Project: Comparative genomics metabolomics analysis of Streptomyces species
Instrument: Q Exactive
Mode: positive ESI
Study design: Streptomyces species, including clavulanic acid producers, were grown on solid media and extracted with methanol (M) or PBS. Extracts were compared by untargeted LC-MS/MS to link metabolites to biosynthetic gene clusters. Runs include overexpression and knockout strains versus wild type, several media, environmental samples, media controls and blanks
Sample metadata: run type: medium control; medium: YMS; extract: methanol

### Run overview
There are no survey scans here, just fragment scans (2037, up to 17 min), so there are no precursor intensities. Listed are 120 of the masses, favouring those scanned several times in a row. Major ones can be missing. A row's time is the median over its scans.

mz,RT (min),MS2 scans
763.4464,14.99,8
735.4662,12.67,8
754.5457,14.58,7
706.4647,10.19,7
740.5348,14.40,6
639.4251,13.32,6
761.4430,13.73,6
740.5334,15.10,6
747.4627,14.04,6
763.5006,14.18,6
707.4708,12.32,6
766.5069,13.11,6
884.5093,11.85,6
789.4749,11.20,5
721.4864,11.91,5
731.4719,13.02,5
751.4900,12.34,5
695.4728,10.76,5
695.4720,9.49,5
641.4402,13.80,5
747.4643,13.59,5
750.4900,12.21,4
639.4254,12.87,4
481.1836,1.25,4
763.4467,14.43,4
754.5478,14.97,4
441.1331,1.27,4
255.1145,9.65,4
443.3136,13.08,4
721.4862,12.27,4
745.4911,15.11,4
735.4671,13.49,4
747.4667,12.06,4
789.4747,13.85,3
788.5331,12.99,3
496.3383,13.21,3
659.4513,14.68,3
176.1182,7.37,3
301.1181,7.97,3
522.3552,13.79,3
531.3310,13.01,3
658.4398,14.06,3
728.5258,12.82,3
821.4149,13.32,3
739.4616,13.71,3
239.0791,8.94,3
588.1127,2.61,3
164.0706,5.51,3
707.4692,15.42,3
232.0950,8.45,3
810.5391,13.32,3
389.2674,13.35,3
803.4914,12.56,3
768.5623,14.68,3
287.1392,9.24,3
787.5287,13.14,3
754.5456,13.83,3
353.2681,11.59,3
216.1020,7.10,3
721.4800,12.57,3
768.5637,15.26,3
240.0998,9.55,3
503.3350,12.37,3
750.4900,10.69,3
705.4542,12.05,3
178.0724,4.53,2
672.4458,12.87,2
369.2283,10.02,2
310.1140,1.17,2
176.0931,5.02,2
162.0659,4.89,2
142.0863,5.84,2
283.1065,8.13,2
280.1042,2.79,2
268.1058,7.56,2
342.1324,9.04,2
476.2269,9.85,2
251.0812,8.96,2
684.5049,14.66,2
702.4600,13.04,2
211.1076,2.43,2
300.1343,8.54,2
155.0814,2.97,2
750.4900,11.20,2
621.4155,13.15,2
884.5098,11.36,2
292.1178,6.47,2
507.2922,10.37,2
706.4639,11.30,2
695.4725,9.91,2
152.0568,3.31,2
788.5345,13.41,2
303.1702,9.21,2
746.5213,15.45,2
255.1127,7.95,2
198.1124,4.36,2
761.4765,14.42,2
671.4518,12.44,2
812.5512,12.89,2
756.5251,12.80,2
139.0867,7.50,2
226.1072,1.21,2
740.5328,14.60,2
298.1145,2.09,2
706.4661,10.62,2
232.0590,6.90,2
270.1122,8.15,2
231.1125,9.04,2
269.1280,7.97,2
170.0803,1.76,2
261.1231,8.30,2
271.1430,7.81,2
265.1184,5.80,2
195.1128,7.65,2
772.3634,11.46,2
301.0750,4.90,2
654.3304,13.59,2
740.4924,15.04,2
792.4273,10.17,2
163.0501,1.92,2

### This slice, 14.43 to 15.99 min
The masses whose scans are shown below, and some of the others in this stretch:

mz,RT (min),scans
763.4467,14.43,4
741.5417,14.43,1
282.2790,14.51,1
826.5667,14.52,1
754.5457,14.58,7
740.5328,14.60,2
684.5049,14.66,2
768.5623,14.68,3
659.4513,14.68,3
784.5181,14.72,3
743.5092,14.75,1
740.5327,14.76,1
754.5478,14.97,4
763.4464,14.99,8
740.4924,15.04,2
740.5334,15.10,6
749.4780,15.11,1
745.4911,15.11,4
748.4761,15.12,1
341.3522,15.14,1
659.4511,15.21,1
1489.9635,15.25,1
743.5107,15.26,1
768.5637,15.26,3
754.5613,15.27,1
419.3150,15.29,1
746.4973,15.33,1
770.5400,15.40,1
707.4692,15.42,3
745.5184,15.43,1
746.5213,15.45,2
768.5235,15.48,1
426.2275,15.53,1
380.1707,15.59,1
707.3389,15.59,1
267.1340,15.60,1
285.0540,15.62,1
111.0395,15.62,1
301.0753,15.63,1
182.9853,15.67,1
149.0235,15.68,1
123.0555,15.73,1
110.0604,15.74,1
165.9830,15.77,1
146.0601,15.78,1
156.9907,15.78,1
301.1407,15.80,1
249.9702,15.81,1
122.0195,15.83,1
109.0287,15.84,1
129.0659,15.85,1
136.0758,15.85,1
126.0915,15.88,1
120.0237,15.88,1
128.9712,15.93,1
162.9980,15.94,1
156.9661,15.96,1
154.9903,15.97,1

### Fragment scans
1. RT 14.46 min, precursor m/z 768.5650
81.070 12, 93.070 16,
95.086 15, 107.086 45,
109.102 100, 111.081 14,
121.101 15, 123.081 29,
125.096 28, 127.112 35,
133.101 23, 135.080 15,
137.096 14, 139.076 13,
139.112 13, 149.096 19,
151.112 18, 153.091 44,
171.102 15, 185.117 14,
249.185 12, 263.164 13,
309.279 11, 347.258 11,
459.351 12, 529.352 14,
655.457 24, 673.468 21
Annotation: Low-mass fragments fit 171.102 C9H15O3+, 151.112 C10H15O+, 149.096 C10H13O+, 139.112 C9H15O+, 137.096 C9H13O+, 135.080 C9H11O+, 133.101 C10H13+, 127.112 C8H15O+, 125.096 C8H13O+, 123.081 C8H11O+, 121.101 C9H13+, 111.081 C7H11O+, 109.102 C8H13+, 107.086 C8H11+, 95.086 C7H11+, 93.070 C7H9+, 81.070 C6H9+.

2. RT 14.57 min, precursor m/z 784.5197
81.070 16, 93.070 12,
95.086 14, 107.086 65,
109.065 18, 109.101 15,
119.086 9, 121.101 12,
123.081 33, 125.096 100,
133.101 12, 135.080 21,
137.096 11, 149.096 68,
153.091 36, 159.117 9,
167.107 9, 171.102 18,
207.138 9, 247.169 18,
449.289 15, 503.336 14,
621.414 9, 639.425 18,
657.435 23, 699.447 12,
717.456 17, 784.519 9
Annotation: Tentatively COC1CC(CC2CCC(C)C(C(C)C(=O)O)O2)OC2(OC(C)(C3CCC(C)(C4OC(C5OC(O)(COC(C)=O)C(C)CC5C)CC4C)O3)CC2C)C1C or a related isomer (C42H70O12, [M+NH4]+). Confidence 0.52.
Peak assignments: 784.519 C42H74NO12+ precursor; 699.447 C41H63O9+; 657.435 C39H61O8+; 639.425 C39H59O7+; 621.414 C39H57O6+; 503.336 C30H47O6+; 449.289 C26H41O6+; 247.169 C16H23O2+; 207.138 C13H19O2+; 171.102 C9H15O3+; 167.107 C10H15O2+; 159.117 C12H15+; 153.091 C9H13O2+; 149.096 C10H13O+; 137.096 C9H13O+; 135.080 C9H11O+; 133.101 C10H13+; 125.096 C8H13O+; 123.081 C8H11O+; 121.101 C9H13+; 119.086 C9H11+; 109.101 C8H13+; 109.065 C7H9O+; 107.086 C8H11+; 95.086 C7H11+; 93.070 C7H9+; 81.070 C6H9+
Ranked candidates for C42H70O12 [M+NH4]+: COC1CC(CC2CCC(C)C(C(C)C(=O)O)O2)OC2(OC(C)(C3CCC(C)(C4OC(C5OC(O)(COC(C)=O)C(C)CC5C)CC4C)O3)CC2C)C1C, p=0.39; something else, p=0.61

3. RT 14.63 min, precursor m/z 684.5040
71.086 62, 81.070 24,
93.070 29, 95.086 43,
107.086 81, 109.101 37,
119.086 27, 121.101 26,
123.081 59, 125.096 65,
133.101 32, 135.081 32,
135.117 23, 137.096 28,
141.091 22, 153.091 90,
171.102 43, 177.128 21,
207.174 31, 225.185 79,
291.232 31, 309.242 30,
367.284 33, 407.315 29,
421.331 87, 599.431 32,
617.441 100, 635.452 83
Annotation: Ion C38H70NO9+, likely [M+NH4]+ of C38H66O9; structure open. Confidence 0.97.
Peak assignments: 635.452 C37H63O8+; 617.441 C37H61O7+; 599.431 C37H59O6+; 421.331 C26H45O4+; 407.315 C25H43O4+; 367.284 C22H39O4+; 309.242 C19H33O3+; 291.232 C19H31O2+; 225.185 C14H25O2+; 207.174 C14H23O+; 177.128 C12H17O+; 171.102 C9H15O3+; 153.091 C9H13O2+; 141.091 C8H13O2+; 137.096 C9H13O+; 135.117 C10H15+; 135.081 C9H11O+; 133.101 C10H13+; 125.096 C8H13O+; 123.081 C8H11O+; 121.101 C9H13+; 119.086 C9H11+; 109.101 C8H13+; 107.086 C8H11+; 95.086 C7H11+; 93.070 C7H9+; 81.070 C6H9+; 71.086 C5H11+

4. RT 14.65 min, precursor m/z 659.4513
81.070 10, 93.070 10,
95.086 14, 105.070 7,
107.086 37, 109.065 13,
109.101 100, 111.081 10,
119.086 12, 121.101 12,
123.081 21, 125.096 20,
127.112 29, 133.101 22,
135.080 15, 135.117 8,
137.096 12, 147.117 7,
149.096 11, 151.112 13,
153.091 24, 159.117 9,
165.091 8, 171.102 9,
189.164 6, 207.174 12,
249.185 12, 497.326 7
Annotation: Ion C39H63O8+, likely [M+H]+ of C39H62O8; structure open. Confidence 0.75.
Peak assignments: 497.326 C31H45O5+ (C8H18O3 lost); 249.185 C16H25O2+; 207.174 C14H23O+; 189.164 C14H21+; 171.102 C9H15O3+; 165.091 C10H13O2+; 159.117 C12H15+; 153.091 C9H13O2+; 151.112 C10H15O+; 149.096 C10H13O+; 147.117 C11H15+; 137.096 C9H13O+; 135.117 C10H15+; 135.080 C9H11O+; 133.101 C10H13+; 127.112 C8H15O+; 125.096 C8H13O+; 123.081 C8H11O+; 121.101 C9H13+; 119.086 C9H11+; 111.081 C7H11O+; 109.101 C8H13+; 109.065 C7H9O+; 107.086 C8H11+; 105.070 C8H9+; 95.086 C7H11+; 93.070 C7H9+; 81.070 C6H9+
Ranked candidates for C39H62O8 [M+H]+: C=CC=CCCC1OC2CCC3(C)OC4C(O)CC5(C)OC(CCC=C(C)C(C)=CCO)C(C)CC5OC4CC3OC2CCC1(C)O, p=0.35; something else, p=0.65

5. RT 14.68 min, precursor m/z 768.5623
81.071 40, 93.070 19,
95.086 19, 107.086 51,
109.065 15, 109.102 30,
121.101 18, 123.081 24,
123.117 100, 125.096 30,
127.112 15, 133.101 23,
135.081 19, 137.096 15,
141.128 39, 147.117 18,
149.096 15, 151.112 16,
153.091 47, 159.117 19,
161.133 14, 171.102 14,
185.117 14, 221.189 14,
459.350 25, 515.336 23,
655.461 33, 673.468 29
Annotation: Low-mass fragments fit 171.102 C9H15O3+, 161.133 C12H17+, 159.117 C12H15+, 153.091 C9H13O2+, 151.112 C10H15O+, 149.096 C10H13O+, 147.117 C11H15+, 141.128 C9H17O+, 137.096 C9H13O+, 135.081 C9H11O+, 133.101 C10H13+, 127.112 C8H15O+, 125.096 C8H13O+, 123.117 C9H15+, 123.081 C8H11O+, 121.101 C9H13+, 109.102 C8H13+, 109.065 C7H9O+, 107.086 C8H11+, 95.086 C7H11+, 93.070 C7H9+.

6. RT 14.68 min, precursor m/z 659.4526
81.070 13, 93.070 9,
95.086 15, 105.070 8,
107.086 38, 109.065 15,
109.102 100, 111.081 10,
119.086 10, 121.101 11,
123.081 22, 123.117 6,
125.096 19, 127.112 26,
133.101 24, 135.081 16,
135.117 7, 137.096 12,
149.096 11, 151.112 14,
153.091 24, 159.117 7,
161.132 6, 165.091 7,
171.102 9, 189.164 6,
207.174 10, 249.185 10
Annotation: Ion C39H63O8+, likely [M+H]+ of C39H62O8; structure open. Confidence 0.75.
Peak assignments: 249.185 C16H25O2+; 207.174 C14H23O+; 189.164 C14H21+; 171.102 C9H15O3+; 165.091 C10H13O2+; 161.132 C12H17+; 159.117 C12H15+; 153.091 C9H13O2+; 151.112 C10H15O+; 149.096 C10H13O+; 137.096 C9H13O+; 135.117 C10H15+; 135.081 C9H11O+; 133.101 C10H13+; 127.112 C8H15O+; 125.096 C8H13O+; 123.117 C9H15+; 123.081 C8H11O+; 121.101 C9H13+; 119.086 C9H11+; 111.081 C7H11O+; 109.102 C8H13+; 109.065 C7H9O+; 107.086 C8H11+; 105.070 C8H9+; 95.086 C7H11+; 93.070 C7H9+; 81.070 C6H9+
Ranked candidates for C39H62O8 [M+H]+: C=CC=CCCC1OC2CCC3(C)OC4C(O)CC5(C)OC(CCC=C(C)C(C)=CCO)C(C)CC5OC4CC3OC2CCC1(C)O, p=0.35; something else, p=0.65

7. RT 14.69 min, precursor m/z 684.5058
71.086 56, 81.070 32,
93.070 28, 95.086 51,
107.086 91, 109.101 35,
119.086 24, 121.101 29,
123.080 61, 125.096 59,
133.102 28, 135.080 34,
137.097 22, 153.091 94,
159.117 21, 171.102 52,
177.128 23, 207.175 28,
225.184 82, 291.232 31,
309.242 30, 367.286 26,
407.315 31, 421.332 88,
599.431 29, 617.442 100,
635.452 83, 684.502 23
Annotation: Ion C38H70NO9+, likely [M+NH4]+ of C38H66O9; structure open. Confidence 0.97.
Peak assignments: 684.502 C38H70NO9+ precursor; 635.452 C37H63O8+; 617.442 C37H61O7+; 599.431 C37H59O6+; 421.332 C26H45O4+; 407.315 C25H43O4+; 367.286 C22H39O4+; 291.232 C19H31O2+; 225.184 C14H25O2+; 207.175 C14H23O+; 177.128 C12H17O+; 171.102 C9H15O3+; 159.117 C12H15+; 153.091 C9H13O2+; 137.097 C9H13O+; 135.080 C9H11O+; 133.102 C10H13+; 125.096 C8H13O+; 123.080 C8H11O+; 121.101 C9H13+; 119.086 C9H11+; 109.101 C8H13+; 107.086 C8H11+; 95.086 C7H11+; 93.070 C7H9+; 81.070 C6H9+; 71.086 C5H11+

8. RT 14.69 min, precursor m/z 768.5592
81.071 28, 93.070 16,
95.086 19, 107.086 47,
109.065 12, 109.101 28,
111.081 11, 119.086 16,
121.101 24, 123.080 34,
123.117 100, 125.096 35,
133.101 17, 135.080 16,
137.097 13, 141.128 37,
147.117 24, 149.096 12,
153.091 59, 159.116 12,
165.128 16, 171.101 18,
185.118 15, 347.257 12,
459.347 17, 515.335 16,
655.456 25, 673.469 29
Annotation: Low-mass fragments fit 171.101 C9H15O3+, 165.128 C11H17O+, 149.096 C10H13O+, 147.117 C11H15+, 141.128 C9H17O+, 137.097 C9H13O+, 135.080 C9H11O+, 133.101 C10H13+, 125.096 C8H13O+, 123.117 C9H15+, 123.080 C8H11O+, 121.101 C9H13+, 119.086 C9H11+, 111.081 C7H11O+, 109.101 C8H13+, 109.065 C7H9O+, 107.086 C8H11+, 95.086 C7H11+, 93.070 C7H9+, 81.071 C6H9+.

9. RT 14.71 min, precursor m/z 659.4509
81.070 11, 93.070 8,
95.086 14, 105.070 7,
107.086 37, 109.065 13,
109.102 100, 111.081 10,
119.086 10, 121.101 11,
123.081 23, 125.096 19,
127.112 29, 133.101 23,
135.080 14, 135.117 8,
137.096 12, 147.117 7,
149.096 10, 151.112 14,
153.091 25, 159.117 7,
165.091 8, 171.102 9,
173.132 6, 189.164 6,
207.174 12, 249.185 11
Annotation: Ion C39H63O8+, likely [M+H]+ of C39H62O8; structure open. Confidence 0.75.
Peak assignments: 249.185 C16H25O2+; 207.174 C14H23O+; 189.164 C14H21+; 173.132 C13H17+; 171.102 C9H15O3+; 165.091 C10H13O2+; 159.117 C12H15+; 153.091 C9H13O2+; 151.112 C10H15O+; 149.096 C10H13O+; 147.117 C11H15+; 137.096 C9H13O+; 135.117 C10H15+; 135.080 C9H11O+; 133.101 C10H13+; 127.112 C8H15O+; 125.096 C8H13O+; 123.081 C8H11O+; 121.101 C9H13+; 119.086 C9H11+; 111.081 C7H11O+; 109.102 C8H13+; 109.065 C7H9O+; 107.086 C8H11+; 105.070 C8H9+; 95.086 C7H11+; 93.070 C7H9+; 81.070 C6H9+
Ranked candidates for C39H62O8 [M+H]+: C=CC=CCCC1OC2CCC3(C)OC4C(O)CC5(C)OC(CCC=C(C)C(C)=CCO)C(C)CC5OC4CC3OC2CCC1(C)O, p=0.35; something else, p=0.65

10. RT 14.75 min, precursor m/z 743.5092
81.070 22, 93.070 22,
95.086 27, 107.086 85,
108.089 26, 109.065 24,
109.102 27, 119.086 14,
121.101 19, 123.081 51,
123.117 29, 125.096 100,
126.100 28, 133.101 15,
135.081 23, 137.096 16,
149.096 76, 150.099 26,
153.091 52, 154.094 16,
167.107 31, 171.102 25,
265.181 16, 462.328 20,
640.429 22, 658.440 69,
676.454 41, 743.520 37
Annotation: Formula candidates: C44H71O9+ 0.70. The first would be C44H70O9 as [M+H]+. Under C44H71O9+: assigned product ions: 265.181 C16H25O3+, 171.102 C9H15O3+, 167.107 C10H15O2+, 153.091 C9H13O2+, 149.096 C10H13O+, 137.096 C9H13O+, 135.081 C9H11O+, 133.101 C10H13+, 125.096 C8H13O+, 123.117 C9H15+, 123.081 C8H11O+, 121.101 C9H13+, 119.086 C9H11+, 109.102 C8H13+, 109.065 C7H9O+, 107.086 C8H11+, 95.086 C7H11+, 93.070 C7H9+, 81.070 C6H9+.

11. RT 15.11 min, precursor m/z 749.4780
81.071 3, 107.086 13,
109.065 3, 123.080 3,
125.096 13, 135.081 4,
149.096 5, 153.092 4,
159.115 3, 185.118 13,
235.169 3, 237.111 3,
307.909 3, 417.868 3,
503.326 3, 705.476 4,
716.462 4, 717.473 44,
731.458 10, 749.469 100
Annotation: Low-mass fragments fit 153.092 C9H13O2+, 149.096 C10H13O+, 135.081 C9H11O+, 125.096 C8H13O+, 123.080 C8H11O+, 109.065 C7H9O+, 107.086 C8H11+.

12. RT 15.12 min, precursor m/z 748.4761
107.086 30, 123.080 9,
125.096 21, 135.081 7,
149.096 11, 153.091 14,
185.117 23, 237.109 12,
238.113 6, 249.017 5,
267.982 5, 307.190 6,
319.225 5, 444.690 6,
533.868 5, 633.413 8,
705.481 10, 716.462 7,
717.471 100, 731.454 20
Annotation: Low-mass fragments fit 135.081 C9H11O+, 125.096 C8H13O+, 123.080 C8H11O+, 107.086 C8H11+.

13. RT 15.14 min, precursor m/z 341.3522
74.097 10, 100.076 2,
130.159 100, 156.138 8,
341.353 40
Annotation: Ion C21H45N2O+, likely [M+H]+ of C21H44N2O; structure open. Confidence 0.97. Likely class: Organic carbonic acids and derivatives.
Peak assignments: 341.353 C21H45N2O+ precursor; 156.138 C9H18NO+ (C12H27N lost); 130.159 C8H20N+; 74.097 C4H12N+
Ranked candidates for C21H44N2O [M+H]+: 1,1-dibutyl-3-dodecylurea, CCCCCCCCCCCCNC(=O)N(CCCC)CCCC, p=0.48; something else, p=0.52

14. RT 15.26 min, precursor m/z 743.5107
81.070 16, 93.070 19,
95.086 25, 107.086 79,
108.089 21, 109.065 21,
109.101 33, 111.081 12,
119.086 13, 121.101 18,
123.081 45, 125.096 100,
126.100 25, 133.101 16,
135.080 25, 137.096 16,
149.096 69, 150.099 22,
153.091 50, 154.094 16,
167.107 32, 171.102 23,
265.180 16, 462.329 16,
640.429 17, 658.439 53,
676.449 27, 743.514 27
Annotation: Low-mass fragments fit 171.102 C9H15O3+, 149.096 C10H13O+, 137.096 C9H13O+, 135.080 C9H11O+, 133.101 C10H13+, 125.096 C8H13O+, 123.081 C8H11O+, 121.101 C9H13+, 119.086 C9H11+, 111.081 C7H11O+, 109.101 C8H13+, 109.065 C7H9O+, 107.086 C8H11+, 95.086 C7H11+, 93.070 C7H9+, 81.070 C6H9+.

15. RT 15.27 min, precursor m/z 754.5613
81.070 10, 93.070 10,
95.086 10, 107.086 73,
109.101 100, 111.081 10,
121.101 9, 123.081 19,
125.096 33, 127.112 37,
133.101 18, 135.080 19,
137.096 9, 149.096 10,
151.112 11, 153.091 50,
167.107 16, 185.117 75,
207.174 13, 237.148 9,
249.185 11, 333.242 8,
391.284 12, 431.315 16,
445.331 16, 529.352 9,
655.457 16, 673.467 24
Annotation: Formula candidates: C46H76NO7+ 0.81. The first would be C46H75NO7 as [M+H]+. Under C46H76NO7+: fragments: 655.457 C40H63O7+, 529.352 C32H49O6+, 445.331 C28H45O4+, 431.315 C27H43O4+, 391.284 C24H39O4+, 333.242 C21H33O3+, 249.185 C16H25O2+, 237.148 C14H21O3+, 207.174 C14H23O+, 185.117 C10H17O3+, 167.107 C10H15O2+, 153.091 C9H13O2+, 151.112 C10H15O+, 149.096 C10H13O+, 137.096 C9H13O+, 135.080 C9H11O+, 133.101 C10H13+, 127.112 C8H15O+, 125.096 C8H13O+, 123.081 C8H11O+, 121.101 C9H13+, 111.081 C7H11O+, 109.101 C8H13+, 107.086 C8H11+, 95.086 C7H11+, 93.070 C7H9+, 81.070 C6H9+.

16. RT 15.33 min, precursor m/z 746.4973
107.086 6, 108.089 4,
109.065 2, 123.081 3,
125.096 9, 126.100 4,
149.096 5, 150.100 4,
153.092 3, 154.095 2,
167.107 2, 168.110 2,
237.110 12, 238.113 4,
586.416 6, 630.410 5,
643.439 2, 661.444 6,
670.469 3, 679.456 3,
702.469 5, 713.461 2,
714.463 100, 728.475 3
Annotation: Low-mass fragments fit 149.096 C10H13O+, 125.096 C8H13O+, 107.086 C8H11+.

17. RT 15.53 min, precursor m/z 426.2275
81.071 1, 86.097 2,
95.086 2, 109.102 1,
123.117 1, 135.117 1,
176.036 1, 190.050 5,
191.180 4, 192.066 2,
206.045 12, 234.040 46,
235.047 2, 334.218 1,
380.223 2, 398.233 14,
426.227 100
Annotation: Tentatively Saccharoquinoline, CC1(C)CCCC2(C)C1CCC1(C)Oc3c(O)c(O)c4nc(C(=O)O)ccc4c3CC12 or a related isomer (C25H31NO5, [M+H]+). Confidence 0.52.
Peak assignments: 426.227 C25H32NO5+ precursor; 398.233 C24H32NO4+ (CO lost); 380.223 C24H30NO3+ (CH2O2 lost); 234.040 C11H8NO5+ (C14H24 lost); 206.045 C10H8NO4+; 192.066 C10H10NO3+; 191.180 C14H23+; 190.050 C10H8NO3+; 95.086 C7H11+; 86.097 C5H12N+
Ranked candidates for C25H31NO5 [M+H]+: Saccharoquinoline, CC1(C)CCCC2(C)C1CCC1(C)Oc3c(O)c(O)c4nc(C(=O)O)ccc4c3CC12, p=0.33; something else, p=0.67

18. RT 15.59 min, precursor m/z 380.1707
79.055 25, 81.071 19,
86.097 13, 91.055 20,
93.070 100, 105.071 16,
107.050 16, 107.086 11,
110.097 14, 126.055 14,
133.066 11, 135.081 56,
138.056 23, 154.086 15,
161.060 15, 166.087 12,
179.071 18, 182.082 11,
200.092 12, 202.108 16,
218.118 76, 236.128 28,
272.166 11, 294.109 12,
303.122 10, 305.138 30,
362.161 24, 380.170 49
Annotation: Ion C19H26NO7+, likely [M+H]+ of C19H25NO7; structure open. Confidence 0.76.
Peak assignments: 380.170 C19H26NO7+ precursor; 362.161 C19H24NO6+ (H2O lost); 305.138 C17H21O5+ (C2H5NO2 lost); 236.128 C13H18NO3+ (C6H8O4 lost); 218.118 C13H16NO2+ (C6H10O5 lost); 202.108 C9H16NO4+ (C10H10O3 lost); 200.092 C9H14NO4+ (C10H12O3 lost); 182.082 C9H12NO3+ (C10H14O4 lost); 179.071 C10H11O3+; 166.087 C9H12NO2+; 161.060 C10H9O2+; 154.086 C8H12NO2+; 138.056 C7H8NO2+; 135.081 C9H11O+; 133.066 C9H9O+; 126.055 C6H8NO2+; 110.097 C7H12N+; 107.086 C8H11+; 107.050 C7H7O+; 105.071 C8H9+; 93.070 C7H9+; 91.055 C7H7+; 86.097 C5H12N+; 81.071 C6H9+; 79.055 C6H7+

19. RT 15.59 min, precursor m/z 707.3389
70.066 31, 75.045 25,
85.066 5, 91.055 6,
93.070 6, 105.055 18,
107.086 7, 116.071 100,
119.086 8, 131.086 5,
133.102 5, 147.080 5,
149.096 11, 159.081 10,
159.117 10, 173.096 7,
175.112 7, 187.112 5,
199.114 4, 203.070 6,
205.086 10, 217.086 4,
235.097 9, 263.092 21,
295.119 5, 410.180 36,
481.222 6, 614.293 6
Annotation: Low-mass fragments fit 159.117 C12H15+, 149.096 C10H13O+, 119.086 C9H11+, 116.071 C5H10NO2+, 107.086 C8H11+, 105.055 C4H9O3+, 93.070 C7H9+, 91.055 C7H7+.

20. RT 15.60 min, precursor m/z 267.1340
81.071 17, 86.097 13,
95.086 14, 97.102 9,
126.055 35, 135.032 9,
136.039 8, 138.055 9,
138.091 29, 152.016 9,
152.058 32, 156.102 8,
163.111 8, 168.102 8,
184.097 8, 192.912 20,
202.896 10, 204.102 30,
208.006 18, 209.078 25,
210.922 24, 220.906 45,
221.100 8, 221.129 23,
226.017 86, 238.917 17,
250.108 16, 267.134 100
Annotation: Best ion formula, uncertain: C13H19N2O4+. This spectrum alone may not be enough to confirm it.

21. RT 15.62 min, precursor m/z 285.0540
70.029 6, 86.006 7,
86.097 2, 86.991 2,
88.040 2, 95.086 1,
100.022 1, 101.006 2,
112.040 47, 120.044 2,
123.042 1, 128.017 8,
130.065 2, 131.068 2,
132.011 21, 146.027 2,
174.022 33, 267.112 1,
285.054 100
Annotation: Formula candidates: C11H13N2O5S+ 0.76. The first would be C11H12N2O5S as [M+H]+. Under C11H13N2O5S+: assigned product ions: 174.022 C6H8NO3S+, 146.027 C5H8NO2S+, 132.011 C4H6NO2S+, 130.065 C9H8N+, 128.017 C5H6NOS+, 112.040 C5H6NO2+, 101.006 C4H5OS+, 88.040 C3H6NO2+, 86.991 C3H3OS+, 86.006 C3H4NS+, 70.029 C3H4NO+.

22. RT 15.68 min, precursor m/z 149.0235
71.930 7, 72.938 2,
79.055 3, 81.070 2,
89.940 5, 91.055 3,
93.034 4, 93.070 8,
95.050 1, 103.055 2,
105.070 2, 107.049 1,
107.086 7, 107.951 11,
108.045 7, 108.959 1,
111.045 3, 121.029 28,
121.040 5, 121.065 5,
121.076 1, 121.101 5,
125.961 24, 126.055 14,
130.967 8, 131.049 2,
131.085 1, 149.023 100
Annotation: Reads as inorganic or metal-containing ion. Confidence 0.80.

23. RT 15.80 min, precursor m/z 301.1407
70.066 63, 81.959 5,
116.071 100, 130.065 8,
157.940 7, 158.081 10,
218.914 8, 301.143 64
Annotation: Ion C13H21N2O6+, likely [M+H]+ of C13H20N2O6; structure open. Confidence 0.97.
Peak assignments: 301.143 C13H21N2O6+ precursor; 158.081 C7H12NO3+ (C6H9NO3 lost); 130.065 C9H8N+; 116.071 C5H10NO2+ (C8H11NO4 lost); 70.066 C4H8N+
Ranked candidates for C13H20N2O6 [M+H]+: CCC(C)C(NC(=O)C(=O)O)C(=O)N1CCCC1C(=O)O (in silico), p=0.07; CC(C)CC(NC(=O)C(=O)O)C(=O)N1CCCC1C(=O)O (in silico), p=0.04; something else, p=0.89

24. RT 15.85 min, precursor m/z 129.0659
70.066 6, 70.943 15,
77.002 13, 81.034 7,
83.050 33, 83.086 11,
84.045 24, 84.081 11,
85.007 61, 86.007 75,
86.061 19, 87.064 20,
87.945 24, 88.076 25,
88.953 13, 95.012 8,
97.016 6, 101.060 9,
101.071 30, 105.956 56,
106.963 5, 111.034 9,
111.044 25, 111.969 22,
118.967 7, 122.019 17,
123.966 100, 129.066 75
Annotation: Best ion formula, uncertain: C5H9N2O2+. This spectrum alone may not be enough to confirm it. Some main peaks are unassigned, so the spectrum may be mixed.

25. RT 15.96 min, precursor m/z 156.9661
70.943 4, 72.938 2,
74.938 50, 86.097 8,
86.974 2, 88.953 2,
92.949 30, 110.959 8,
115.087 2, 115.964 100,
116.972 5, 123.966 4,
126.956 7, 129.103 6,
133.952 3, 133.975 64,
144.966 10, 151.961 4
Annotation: Reads as inorganic or metal-containing ion. Confidence 0.80.

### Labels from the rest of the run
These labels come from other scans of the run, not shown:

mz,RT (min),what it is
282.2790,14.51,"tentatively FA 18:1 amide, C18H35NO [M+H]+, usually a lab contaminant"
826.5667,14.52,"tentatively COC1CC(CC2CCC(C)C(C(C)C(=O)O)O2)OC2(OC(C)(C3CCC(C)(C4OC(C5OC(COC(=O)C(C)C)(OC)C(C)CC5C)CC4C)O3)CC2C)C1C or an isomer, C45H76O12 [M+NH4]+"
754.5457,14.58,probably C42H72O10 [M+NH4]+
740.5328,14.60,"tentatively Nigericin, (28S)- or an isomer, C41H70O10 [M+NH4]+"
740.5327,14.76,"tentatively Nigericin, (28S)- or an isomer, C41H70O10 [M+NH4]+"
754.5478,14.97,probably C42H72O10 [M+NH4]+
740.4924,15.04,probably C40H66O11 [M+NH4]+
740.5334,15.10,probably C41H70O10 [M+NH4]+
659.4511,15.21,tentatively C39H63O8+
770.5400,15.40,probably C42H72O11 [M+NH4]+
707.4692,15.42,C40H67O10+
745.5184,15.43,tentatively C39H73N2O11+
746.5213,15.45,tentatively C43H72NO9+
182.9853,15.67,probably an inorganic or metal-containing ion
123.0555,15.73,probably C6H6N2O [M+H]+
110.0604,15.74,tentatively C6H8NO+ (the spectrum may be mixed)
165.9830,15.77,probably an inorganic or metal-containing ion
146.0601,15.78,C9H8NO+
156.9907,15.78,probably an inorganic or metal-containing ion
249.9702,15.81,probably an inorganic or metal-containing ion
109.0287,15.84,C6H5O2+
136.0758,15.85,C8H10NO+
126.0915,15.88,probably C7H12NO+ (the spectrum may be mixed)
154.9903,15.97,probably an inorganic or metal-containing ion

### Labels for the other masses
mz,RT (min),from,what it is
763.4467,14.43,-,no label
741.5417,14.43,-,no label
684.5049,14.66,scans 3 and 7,probably C38H66O9 [M+NH4]+
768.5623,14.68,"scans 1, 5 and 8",no label
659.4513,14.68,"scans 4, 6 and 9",probably C39H62O8 [M+H]+
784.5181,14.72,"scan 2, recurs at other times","tentatively COC1CC(CC2CCC(C)C(C(C)C(=O)O)O2)OC2(OC(C)(C3CCC(C)(C4OC(C5OC(O)(COC(C)=O)C(C)CC5C)CC4C)O3)CC2C)C1C or an isomer, C42H70O12 [M+NH4]+ (perhaps background, or a peak's tail)"
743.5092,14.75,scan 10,no label
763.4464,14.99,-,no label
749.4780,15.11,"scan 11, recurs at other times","no label (perhaps background, or a peak's tail)"
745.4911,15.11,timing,probably [M+Na]+ of the molecule that gives 740.5334 (C41H70O10)
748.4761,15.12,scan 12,no label
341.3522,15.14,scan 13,probably C21H44N2O [M+H]+
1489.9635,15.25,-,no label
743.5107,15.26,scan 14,no label
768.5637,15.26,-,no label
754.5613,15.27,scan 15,no label
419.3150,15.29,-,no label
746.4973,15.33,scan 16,no label
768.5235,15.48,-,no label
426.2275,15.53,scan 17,"tentatively Saccharoquinoline or an isomer, C25H31NO5 [M+H]+"
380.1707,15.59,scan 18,probably C19H25NO7 [M+H]+
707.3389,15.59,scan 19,no label
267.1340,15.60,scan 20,tentatively C13H19N2O4+
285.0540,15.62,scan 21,no label
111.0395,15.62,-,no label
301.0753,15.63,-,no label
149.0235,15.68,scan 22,probably an inorganic or metal-containing ion
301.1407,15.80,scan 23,probably C13H20N2O6 [M+H]+
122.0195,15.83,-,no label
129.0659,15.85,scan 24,tentatively C5H9N2O2+ (the spectrum may be mixed)
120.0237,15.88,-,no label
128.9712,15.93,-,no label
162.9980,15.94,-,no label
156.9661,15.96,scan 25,probably an inorganic or metal-containing ion

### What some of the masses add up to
- At 15.10 min, 2 masses probably come from one molecule, C41H70O10: 740.5334 [M+NH4]+ and 745.4911 [M+Na]+.